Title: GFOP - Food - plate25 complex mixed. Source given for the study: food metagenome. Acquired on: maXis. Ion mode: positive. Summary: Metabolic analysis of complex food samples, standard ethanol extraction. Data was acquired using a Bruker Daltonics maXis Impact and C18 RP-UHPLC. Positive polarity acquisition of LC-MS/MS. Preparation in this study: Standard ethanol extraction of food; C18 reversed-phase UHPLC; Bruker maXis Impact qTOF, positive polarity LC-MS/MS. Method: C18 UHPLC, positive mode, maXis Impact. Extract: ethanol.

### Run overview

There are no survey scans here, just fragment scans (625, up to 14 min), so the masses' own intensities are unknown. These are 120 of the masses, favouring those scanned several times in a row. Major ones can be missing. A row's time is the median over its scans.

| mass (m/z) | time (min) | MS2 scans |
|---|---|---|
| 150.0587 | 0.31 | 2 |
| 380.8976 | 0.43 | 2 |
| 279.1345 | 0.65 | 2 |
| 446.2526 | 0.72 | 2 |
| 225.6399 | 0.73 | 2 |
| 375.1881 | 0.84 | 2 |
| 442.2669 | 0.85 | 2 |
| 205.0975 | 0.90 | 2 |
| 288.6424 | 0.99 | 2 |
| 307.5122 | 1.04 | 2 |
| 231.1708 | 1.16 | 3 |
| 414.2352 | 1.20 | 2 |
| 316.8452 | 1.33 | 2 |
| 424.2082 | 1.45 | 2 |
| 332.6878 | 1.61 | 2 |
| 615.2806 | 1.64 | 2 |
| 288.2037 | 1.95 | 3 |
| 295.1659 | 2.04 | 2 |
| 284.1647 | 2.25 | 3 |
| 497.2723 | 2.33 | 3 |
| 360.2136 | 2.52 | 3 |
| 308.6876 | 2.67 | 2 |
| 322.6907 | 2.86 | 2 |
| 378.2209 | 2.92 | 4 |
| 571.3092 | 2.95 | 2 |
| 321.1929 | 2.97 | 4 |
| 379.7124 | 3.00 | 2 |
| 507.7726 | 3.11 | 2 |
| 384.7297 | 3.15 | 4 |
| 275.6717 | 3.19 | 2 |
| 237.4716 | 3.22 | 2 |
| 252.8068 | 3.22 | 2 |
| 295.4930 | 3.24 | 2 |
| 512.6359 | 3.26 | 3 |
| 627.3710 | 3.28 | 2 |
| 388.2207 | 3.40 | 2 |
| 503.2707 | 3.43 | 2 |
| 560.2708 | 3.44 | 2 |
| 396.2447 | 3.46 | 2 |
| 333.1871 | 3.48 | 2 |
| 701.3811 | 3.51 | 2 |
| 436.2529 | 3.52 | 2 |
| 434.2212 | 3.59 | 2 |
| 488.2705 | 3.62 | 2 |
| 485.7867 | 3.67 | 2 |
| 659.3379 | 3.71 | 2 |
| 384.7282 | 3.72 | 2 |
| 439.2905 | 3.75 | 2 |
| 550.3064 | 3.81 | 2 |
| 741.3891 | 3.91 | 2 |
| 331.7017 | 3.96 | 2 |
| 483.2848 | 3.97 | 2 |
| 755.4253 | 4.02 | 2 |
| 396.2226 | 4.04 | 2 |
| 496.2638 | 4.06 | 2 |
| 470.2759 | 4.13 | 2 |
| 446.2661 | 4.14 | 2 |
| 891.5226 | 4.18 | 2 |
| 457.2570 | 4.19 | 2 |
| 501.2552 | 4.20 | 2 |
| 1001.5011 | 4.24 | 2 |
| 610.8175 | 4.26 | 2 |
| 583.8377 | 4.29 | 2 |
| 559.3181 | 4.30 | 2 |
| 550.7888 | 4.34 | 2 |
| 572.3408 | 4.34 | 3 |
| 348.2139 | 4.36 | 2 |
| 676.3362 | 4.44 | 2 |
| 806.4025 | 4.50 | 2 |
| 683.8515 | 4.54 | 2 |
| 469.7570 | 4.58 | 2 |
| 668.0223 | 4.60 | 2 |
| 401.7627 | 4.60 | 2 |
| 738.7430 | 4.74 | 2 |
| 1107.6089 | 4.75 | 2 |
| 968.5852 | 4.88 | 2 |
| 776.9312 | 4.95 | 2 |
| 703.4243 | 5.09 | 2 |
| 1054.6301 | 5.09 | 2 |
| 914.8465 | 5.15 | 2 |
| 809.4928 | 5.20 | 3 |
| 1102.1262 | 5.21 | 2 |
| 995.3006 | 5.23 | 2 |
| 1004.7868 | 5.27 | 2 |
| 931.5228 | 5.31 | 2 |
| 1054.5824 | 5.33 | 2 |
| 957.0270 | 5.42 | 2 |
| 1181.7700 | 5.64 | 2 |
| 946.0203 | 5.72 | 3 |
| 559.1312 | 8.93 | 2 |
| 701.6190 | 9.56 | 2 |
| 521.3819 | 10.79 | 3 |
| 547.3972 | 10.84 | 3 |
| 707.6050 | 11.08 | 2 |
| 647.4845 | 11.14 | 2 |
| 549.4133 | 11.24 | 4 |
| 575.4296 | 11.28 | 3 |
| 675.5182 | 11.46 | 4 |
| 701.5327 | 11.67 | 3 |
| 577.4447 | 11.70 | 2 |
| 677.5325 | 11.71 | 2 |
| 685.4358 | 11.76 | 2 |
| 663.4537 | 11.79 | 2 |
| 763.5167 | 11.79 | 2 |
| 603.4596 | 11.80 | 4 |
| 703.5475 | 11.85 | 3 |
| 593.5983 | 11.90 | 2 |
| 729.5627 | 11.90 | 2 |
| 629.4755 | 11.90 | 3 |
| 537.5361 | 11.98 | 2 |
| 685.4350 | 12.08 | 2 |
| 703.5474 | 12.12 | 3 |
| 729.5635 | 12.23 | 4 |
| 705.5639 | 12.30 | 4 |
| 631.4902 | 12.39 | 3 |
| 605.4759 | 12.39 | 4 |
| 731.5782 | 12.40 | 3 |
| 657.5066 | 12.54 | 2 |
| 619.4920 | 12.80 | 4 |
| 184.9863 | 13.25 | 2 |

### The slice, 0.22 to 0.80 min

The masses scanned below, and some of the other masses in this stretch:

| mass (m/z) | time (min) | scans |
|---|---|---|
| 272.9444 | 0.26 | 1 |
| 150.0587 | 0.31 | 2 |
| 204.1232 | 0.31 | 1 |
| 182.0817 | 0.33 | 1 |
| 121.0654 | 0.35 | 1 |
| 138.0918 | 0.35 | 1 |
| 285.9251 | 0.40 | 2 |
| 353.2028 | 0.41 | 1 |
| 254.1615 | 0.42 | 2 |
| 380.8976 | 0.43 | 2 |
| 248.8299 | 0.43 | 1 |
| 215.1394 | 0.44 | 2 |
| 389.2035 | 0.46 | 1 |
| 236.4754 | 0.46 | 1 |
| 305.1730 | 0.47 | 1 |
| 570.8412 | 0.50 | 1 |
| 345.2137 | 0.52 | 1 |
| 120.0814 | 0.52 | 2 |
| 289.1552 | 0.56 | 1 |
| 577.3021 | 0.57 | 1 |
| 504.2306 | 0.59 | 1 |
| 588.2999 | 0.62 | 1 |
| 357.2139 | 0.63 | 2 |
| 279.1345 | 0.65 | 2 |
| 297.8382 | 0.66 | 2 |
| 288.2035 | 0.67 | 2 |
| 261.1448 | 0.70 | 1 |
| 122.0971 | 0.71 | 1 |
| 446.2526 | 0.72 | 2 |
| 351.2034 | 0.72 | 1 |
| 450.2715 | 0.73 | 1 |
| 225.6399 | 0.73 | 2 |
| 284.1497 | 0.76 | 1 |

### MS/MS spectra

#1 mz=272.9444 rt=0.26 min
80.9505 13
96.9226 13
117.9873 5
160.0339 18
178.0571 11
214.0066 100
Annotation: Likely inorganic or metal-containing ion.

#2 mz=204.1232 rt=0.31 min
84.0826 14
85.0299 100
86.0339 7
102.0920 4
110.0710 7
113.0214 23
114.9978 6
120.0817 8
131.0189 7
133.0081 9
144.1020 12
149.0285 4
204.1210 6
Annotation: Best ion formula, uncertain: C9H18NO4+. The call may need more than this one scan.

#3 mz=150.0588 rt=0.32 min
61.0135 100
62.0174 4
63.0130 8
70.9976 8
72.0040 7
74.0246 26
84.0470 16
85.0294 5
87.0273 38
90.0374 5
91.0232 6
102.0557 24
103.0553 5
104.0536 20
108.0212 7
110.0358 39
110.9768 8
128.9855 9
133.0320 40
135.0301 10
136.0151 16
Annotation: The ion is C5H12NO2S+.

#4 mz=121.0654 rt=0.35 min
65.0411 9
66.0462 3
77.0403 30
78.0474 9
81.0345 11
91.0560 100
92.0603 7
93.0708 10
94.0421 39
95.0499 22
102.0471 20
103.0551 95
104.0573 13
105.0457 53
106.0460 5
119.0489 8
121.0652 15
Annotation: The ion is C8H9O+.
Fragment ions:
- 81.0345: C5H5O+ (C3H4 lost)
- 93.0708: C7H9+ (CO lost)
- 94.0421: C6H6O+•
- 95.0499: C6H7O+ (C2H2 lost)
- 102.0471: C8H6+•
- 103.0551: C8H7+ (H2O lost)
- 121.0652: C8H9O+ (precursor)

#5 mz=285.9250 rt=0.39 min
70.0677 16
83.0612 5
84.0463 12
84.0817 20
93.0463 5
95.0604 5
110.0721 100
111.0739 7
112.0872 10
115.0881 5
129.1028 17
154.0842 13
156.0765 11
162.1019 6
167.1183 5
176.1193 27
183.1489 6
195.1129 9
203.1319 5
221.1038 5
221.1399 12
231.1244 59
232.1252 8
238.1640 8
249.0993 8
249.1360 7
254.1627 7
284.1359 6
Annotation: Low-mass fragments fit 84.0817 C5H10N+. Commonly read as 84.0817 (lysine or pipecolate immonium), though other structures fit. No confident formula. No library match.

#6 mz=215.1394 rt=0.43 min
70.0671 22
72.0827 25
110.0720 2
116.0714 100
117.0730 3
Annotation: The ion is C10H19N2O3+. This scan alone may not settle the call.
Fragment ions:
- 116.0714: C5H10NO2+ (C5H9NO lost)

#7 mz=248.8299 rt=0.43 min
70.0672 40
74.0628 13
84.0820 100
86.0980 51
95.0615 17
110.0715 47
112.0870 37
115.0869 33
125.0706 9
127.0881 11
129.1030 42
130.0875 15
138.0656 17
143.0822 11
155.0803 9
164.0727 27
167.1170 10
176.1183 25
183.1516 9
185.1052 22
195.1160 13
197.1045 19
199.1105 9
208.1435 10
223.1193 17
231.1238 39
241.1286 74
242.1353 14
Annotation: No confident formula. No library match.

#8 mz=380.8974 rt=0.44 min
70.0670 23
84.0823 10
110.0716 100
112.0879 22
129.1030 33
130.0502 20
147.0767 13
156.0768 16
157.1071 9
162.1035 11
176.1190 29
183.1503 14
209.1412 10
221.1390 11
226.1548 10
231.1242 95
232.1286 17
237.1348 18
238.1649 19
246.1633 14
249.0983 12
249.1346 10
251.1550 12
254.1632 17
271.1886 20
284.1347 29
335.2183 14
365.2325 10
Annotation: Low-mass fragments fit 156.0768 C6H10N3O2+, 147.0767 C5H11N2O3+, 130.0502 C5H8NO3+, 129.1030 C6H13N2O+, 110.0716 C5H8N3+. Commonly read as 110.0716 (histidine immonium), though other structures fit. No confident formula. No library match.

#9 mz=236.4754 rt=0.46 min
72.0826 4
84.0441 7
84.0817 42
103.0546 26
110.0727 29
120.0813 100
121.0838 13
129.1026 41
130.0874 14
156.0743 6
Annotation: No confident formula. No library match.

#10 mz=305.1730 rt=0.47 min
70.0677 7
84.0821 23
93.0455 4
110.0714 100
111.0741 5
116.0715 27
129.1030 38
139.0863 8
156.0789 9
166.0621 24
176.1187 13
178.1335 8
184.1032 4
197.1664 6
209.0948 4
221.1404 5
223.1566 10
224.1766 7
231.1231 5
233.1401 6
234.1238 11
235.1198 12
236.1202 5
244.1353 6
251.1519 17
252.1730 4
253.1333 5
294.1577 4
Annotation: Low-mass fragments fit 129.1030 C6H13N2O+, 116.0715 C5H10NO2+, 110.0714 C5H8N3+. Commonly read as 110.0714 (histidine immonium), though other structures fit. Ranked ion formulas (unconfirmed): C14H21N6O2+ 0.19. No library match.

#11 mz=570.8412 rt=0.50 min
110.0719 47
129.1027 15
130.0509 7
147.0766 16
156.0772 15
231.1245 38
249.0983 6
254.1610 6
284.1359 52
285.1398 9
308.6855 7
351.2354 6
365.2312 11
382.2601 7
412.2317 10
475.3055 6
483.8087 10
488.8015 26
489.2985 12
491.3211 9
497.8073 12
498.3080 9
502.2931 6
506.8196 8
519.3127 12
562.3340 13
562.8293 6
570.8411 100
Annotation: Low-mass fragments fit 156.0772 C6H10N3O2+, 147.0766 C5H11N2O3+, 130.0509 C5H8NO3+. No confident formula. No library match.

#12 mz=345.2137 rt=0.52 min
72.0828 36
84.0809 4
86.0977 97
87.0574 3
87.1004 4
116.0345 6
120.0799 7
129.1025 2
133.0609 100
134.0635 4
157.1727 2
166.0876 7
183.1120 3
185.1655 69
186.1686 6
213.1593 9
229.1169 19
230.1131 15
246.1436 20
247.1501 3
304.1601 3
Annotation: Low-mass fragments fit 166.0876 C9H12NO2+, 116.0345 C4H6NO3+. No confident formula. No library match.

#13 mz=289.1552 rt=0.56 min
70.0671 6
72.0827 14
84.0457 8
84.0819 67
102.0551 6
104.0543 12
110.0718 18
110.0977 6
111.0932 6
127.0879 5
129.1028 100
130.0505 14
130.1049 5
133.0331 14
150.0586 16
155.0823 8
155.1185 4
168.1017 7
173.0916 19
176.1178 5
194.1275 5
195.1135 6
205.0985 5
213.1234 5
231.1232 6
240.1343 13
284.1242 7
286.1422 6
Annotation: Low-mass fragments fit 155.0823 C7H11N2O2+, 130.0505 C5H8NO3+, 110.0977 C7H12N+, 102.0551 C4H8NO2+, 84.0819 C5H10N+, 84.0457 C4H6NO+. Commonly read as 84.0819 (lysine or pipecolate immonium), though other structures fit. Ranked ion formulas (unconfirmed): C16H21N2O3+ 0.35. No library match.

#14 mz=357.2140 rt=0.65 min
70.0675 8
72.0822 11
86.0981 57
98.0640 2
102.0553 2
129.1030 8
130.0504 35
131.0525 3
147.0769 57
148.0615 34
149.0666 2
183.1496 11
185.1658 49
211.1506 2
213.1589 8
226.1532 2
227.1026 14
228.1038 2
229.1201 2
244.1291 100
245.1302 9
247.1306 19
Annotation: Tentatively Ile-Pro-Gln, CCC(C)C(N)C(=O)N1CCCC1C(=O)NC(CCC(N)=O)C(=O)O or a related isomer (C16H28N4O5, [M+H]+).
Structure candidates for C16H28N4O5 [M+H]+, most likely first:
- Ile-Pro-Gln, CCC(C)C(N)C(=O)N1CCCC1C(=O)NC(CCC(N)=O)C(=O)O 8%
- Leu-Pro-Gln, CC(C)CC(N)C(=O)N1CCCC1C(=O)NC(CCC(N)=O)C(=O)O 6%
- other 86%
Fragment ions:
- 129.1030: C6H13N2O+
- 130.0504: C5H8NO3+
- 147.0769: C5H11N2O3+
- 148.0615: C5H10NO4+
- 183.1496: C10H19N2O+ (C6H10N2O4 lost)
- 185.1658: C10H21N2O+ (C6H8N2O4 lost)
- 227.1026: C10H15N2O4+ (C6H14N2O lost)
- 244.1291: C10H18N3O4+ (C6H11NO lost)
- 247.1306: C10H19N2O5+ (C6H10N2 lost)

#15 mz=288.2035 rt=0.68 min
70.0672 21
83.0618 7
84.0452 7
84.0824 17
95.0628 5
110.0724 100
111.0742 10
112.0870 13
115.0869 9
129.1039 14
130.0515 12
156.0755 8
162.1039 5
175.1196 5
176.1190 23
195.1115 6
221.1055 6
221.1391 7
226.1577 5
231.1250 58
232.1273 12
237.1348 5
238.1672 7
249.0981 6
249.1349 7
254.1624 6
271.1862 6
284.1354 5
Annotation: Low-mass fragments fit 115.0869 C5H11N2O+, 112.0870 C5H10N3+, 84.0452 C4H6NO+. No confident formula. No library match.

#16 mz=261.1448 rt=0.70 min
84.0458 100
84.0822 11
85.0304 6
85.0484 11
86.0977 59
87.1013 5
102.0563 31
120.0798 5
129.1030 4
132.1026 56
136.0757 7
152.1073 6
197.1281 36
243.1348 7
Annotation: Best ion formula, uncertain: C11H21N2O5+. The call may need more than this one scan.

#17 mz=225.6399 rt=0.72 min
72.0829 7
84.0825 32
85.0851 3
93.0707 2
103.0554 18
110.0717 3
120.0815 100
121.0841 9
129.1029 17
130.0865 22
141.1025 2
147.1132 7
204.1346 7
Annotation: No confident formula. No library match.

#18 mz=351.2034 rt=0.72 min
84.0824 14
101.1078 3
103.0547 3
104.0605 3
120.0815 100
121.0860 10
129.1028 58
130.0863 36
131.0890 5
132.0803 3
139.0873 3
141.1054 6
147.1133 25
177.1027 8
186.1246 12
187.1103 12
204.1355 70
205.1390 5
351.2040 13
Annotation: [M+H]+ of C17H26N4O4; probably phenylalanylglycyllysine, NCCCCC(NC(=O)CNC(=O)C(N)Cc1ccccc1)C(=O)O or a near isomer.
Fragment ions:
- 120.0815: C8H10N+
- 129.1028: C6H13N2O+
- 130.0863: C6H12NO2+
- 147.1133: C6H15N2O2+
- 177.1027: C10H13N2O+ (C7H14N2O3 lost)
- 186.1246: C8H16N3O2+ (C9H11NO2 lost)
- 187.1103: C11H13N3+•
- 204.1355: C8H18N3O3+ (C9H9NO lost)
- 351.2040: C17H27N4O4+ (precursor)

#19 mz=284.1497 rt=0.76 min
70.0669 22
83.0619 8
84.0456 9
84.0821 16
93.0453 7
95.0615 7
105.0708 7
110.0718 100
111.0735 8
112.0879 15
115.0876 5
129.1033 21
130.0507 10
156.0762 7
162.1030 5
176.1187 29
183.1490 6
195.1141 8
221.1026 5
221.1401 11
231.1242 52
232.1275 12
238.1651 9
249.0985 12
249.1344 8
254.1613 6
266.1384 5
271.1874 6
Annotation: Low-mass fragments fit 162.1030 C9H12N3+, 130.0507 C5H8NO3+, 129.1033 C6H13N2O+, 105.0708 C8H9+, 95.0615 C5H7N2+, 93.0453 C5H5N2+, 84.0456 C4H6NO+. No confident formula. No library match.

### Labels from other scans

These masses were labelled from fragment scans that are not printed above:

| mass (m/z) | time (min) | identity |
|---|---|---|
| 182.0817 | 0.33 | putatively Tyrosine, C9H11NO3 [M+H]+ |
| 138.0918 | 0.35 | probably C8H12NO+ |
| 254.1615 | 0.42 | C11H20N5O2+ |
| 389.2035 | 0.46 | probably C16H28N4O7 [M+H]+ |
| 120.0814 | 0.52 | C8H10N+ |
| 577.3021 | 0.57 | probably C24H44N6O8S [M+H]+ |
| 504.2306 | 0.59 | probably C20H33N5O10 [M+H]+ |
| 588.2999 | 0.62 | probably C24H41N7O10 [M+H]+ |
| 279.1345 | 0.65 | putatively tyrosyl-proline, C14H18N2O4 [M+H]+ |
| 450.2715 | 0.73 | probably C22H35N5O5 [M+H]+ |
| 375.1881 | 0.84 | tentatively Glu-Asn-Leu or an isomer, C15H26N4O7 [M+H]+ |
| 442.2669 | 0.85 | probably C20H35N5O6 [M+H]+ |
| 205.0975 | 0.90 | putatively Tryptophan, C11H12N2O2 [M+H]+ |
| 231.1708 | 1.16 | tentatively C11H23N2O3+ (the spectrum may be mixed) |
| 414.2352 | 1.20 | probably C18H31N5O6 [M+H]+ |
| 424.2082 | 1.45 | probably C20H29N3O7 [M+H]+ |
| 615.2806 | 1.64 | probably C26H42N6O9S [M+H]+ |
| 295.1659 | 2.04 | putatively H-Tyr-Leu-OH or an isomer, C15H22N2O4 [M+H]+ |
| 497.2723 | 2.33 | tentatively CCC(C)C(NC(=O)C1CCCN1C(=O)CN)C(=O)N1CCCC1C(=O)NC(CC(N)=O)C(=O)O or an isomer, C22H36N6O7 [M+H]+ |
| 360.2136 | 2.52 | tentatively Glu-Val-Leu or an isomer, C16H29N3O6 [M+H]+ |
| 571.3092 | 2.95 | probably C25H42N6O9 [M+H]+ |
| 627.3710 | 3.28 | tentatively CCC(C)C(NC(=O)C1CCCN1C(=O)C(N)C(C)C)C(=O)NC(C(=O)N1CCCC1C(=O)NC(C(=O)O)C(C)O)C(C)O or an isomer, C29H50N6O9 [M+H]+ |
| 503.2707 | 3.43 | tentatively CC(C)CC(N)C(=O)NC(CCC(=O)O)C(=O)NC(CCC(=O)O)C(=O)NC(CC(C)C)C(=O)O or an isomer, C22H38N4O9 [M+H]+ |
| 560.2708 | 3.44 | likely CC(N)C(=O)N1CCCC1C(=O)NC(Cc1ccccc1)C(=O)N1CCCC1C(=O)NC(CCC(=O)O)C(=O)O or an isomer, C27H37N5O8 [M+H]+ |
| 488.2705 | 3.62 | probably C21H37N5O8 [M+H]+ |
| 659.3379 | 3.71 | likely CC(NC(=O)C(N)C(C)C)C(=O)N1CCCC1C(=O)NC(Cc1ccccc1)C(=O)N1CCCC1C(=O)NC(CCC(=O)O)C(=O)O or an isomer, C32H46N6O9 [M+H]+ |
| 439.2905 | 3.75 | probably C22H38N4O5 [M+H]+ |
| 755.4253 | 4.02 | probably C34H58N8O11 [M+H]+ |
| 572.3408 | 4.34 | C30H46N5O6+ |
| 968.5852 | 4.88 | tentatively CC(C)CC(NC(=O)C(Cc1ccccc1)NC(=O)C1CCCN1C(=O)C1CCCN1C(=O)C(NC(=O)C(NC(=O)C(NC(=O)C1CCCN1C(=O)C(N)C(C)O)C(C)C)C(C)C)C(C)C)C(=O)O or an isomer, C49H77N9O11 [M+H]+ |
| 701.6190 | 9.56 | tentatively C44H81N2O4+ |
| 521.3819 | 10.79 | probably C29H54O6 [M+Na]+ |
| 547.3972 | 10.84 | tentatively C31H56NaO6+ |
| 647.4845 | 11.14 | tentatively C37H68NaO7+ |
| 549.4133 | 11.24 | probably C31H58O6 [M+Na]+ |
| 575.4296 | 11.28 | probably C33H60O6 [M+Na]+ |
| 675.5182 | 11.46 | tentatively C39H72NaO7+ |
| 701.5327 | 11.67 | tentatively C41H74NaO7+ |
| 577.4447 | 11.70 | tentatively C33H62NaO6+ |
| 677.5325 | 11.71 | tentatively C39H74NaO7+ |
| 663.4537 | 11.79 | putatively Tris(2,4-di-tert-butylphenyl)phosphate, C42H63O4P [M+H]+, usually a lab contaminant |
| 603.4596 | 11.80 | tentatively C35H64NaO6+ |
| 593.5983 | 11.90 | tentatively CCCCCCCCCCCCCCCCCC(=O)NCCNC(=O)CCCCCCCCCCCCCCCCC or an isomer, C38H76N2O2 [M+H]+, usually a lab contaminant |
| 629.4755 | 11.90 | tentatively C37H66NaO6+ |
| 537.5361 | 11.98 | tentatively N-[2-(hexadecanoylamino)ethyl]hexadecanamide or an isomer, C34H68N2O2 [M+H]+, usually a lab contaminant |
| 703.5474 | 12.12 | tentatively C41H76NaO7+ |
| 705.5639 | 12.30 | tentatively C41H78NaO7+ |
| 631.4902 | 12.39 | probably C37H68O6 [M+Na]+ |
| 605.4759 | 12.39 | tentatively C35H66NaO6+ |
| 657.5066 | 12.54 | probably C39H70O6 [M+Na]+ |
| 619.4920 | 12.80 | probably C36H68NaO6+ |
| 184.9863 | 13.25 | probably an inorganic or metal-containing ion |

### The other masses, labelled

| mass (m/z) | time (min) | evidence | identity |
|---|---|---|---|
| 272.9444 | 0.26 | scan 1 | probably an inorganic or metal-containing ion |
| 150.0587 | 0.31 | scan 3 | probably C5H12NO2S+ |
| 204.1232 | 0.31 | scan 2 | tentatively C9H18NO4+ |
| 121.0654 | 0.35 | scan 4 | C8H9O+ |
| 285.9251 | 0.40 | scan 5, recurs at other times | unassigned (perhaps background, or a peak's tail) |
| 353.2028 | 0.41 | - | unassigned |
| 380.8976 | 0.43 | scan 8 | unassigned |
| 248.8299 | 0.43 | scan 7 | unassigned |
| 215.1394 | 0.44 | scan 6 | probably C10H19N2O3+ |
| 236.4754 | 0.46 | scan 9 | unassigned |
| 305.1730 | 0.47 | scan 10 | unassigned |
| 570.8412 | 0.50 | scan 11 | unassigned |
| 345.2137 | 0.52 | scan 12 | unassigned |
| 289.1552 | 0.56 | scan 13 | unassigned |
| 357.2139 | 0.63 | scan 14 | tentatively Ile-Pro-Gln or an isomer, C16H28N4O5 [M+H]+ |
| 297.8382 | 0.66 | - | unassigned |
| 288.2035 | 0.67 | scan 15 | unassigned |
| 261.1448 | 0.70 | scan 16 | tentatively C11H21N2O5+ |
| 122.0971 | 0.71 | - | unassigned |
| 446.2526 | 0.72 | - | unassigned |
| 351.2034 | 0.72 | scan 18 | likely phenylalanylglycyllysine or an isomer, C17H26N4O4 [M+H]+ |
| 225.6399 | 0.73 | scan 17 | unassigned |
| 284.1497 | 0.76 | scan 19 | unassigned |
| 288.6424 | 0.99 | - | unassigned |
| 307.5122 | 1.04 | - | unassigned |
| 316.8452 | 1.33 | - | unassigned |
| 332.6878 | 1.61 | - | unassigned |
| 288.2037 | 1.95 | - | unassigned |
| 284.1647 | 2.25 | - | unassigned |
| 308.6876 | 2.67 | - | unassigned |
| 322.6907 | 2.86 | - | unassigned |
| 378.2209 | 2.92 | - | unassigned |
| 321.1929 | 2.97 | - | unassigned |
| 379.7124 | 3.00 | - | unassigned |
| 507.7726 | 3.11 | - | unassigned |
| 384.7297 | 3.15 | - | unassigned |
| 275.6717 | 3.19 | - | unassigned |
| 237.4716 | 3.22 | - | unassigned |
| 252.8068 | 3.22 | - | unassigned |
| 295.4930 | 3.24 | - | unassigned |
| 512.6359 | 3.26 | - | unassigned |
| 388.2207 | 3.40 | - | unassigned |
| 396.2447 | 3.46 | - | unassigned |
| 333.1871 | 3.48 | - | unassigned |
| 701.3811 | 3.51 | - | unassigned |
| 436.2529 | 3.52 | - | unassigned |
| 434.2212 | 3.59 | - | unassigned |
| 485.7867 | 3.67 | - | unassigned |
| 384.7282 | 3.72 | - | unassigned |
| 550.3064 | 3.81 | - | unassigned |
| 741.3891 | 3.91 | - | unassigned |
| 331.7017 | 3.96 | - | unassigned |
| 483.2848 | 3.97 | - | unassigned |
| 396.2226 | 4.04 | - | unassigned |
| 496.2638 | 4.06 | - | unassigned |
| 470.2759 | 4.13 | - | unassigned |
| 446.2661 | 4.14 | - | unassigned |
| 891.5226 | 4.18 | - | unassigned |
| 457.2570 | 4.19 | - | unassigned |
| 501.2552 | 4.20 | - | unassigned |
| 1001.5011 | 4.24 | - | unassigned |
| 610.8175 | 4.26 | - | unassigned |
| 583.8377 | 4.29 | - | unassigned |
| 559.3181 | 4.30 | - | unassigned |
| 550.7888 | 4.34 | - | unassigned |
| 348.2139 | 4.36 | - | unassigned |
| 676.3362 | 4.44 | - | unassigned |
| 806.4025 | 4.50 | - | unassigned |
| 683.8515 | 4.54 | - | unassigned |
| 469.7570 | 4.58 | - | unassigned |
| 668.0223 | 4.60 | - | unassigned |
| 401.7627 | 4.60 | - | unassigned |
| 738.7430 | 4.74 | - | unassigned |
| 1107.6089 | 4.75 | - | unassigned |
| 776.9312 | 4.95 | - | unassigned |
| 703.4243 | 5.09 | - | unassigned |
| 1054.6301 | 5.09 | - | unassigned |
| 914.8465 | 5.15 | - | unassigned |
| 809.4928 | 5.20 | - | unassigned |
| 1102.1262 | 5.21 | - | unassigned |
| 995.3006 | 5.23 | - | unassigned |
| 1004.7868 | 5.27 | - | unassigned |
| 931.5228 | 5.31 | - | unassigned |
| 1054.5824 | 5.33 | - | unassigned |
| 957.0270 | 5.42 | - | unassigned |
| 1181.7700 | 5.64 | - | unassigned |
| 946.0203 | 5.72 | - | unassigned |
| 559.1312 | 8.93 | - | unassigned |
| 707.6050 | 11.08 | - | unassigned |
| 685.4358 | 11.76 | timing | probably [M+Na]+ of the molecule that gives 663.4537 (putatively Tris(2,4-di-tert-butylphenyl)phosphate), usually a lab contaminant |
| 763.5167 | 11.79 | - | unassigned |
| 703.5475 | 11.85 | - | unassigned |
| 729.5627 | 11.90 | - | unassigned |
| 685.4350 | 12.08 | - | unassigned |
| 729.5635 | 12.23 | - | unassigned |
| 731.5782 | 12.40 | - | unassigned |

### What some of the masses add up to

- At 11.79 min, 2 masses probably come from one molecule, putatively Tris(2,4-di-tert-butylphenyl)phosphate (C42H63O4P), usually a lab contaminant: 663.4537 [M+H]+ and 685.4358 [M+Na]+.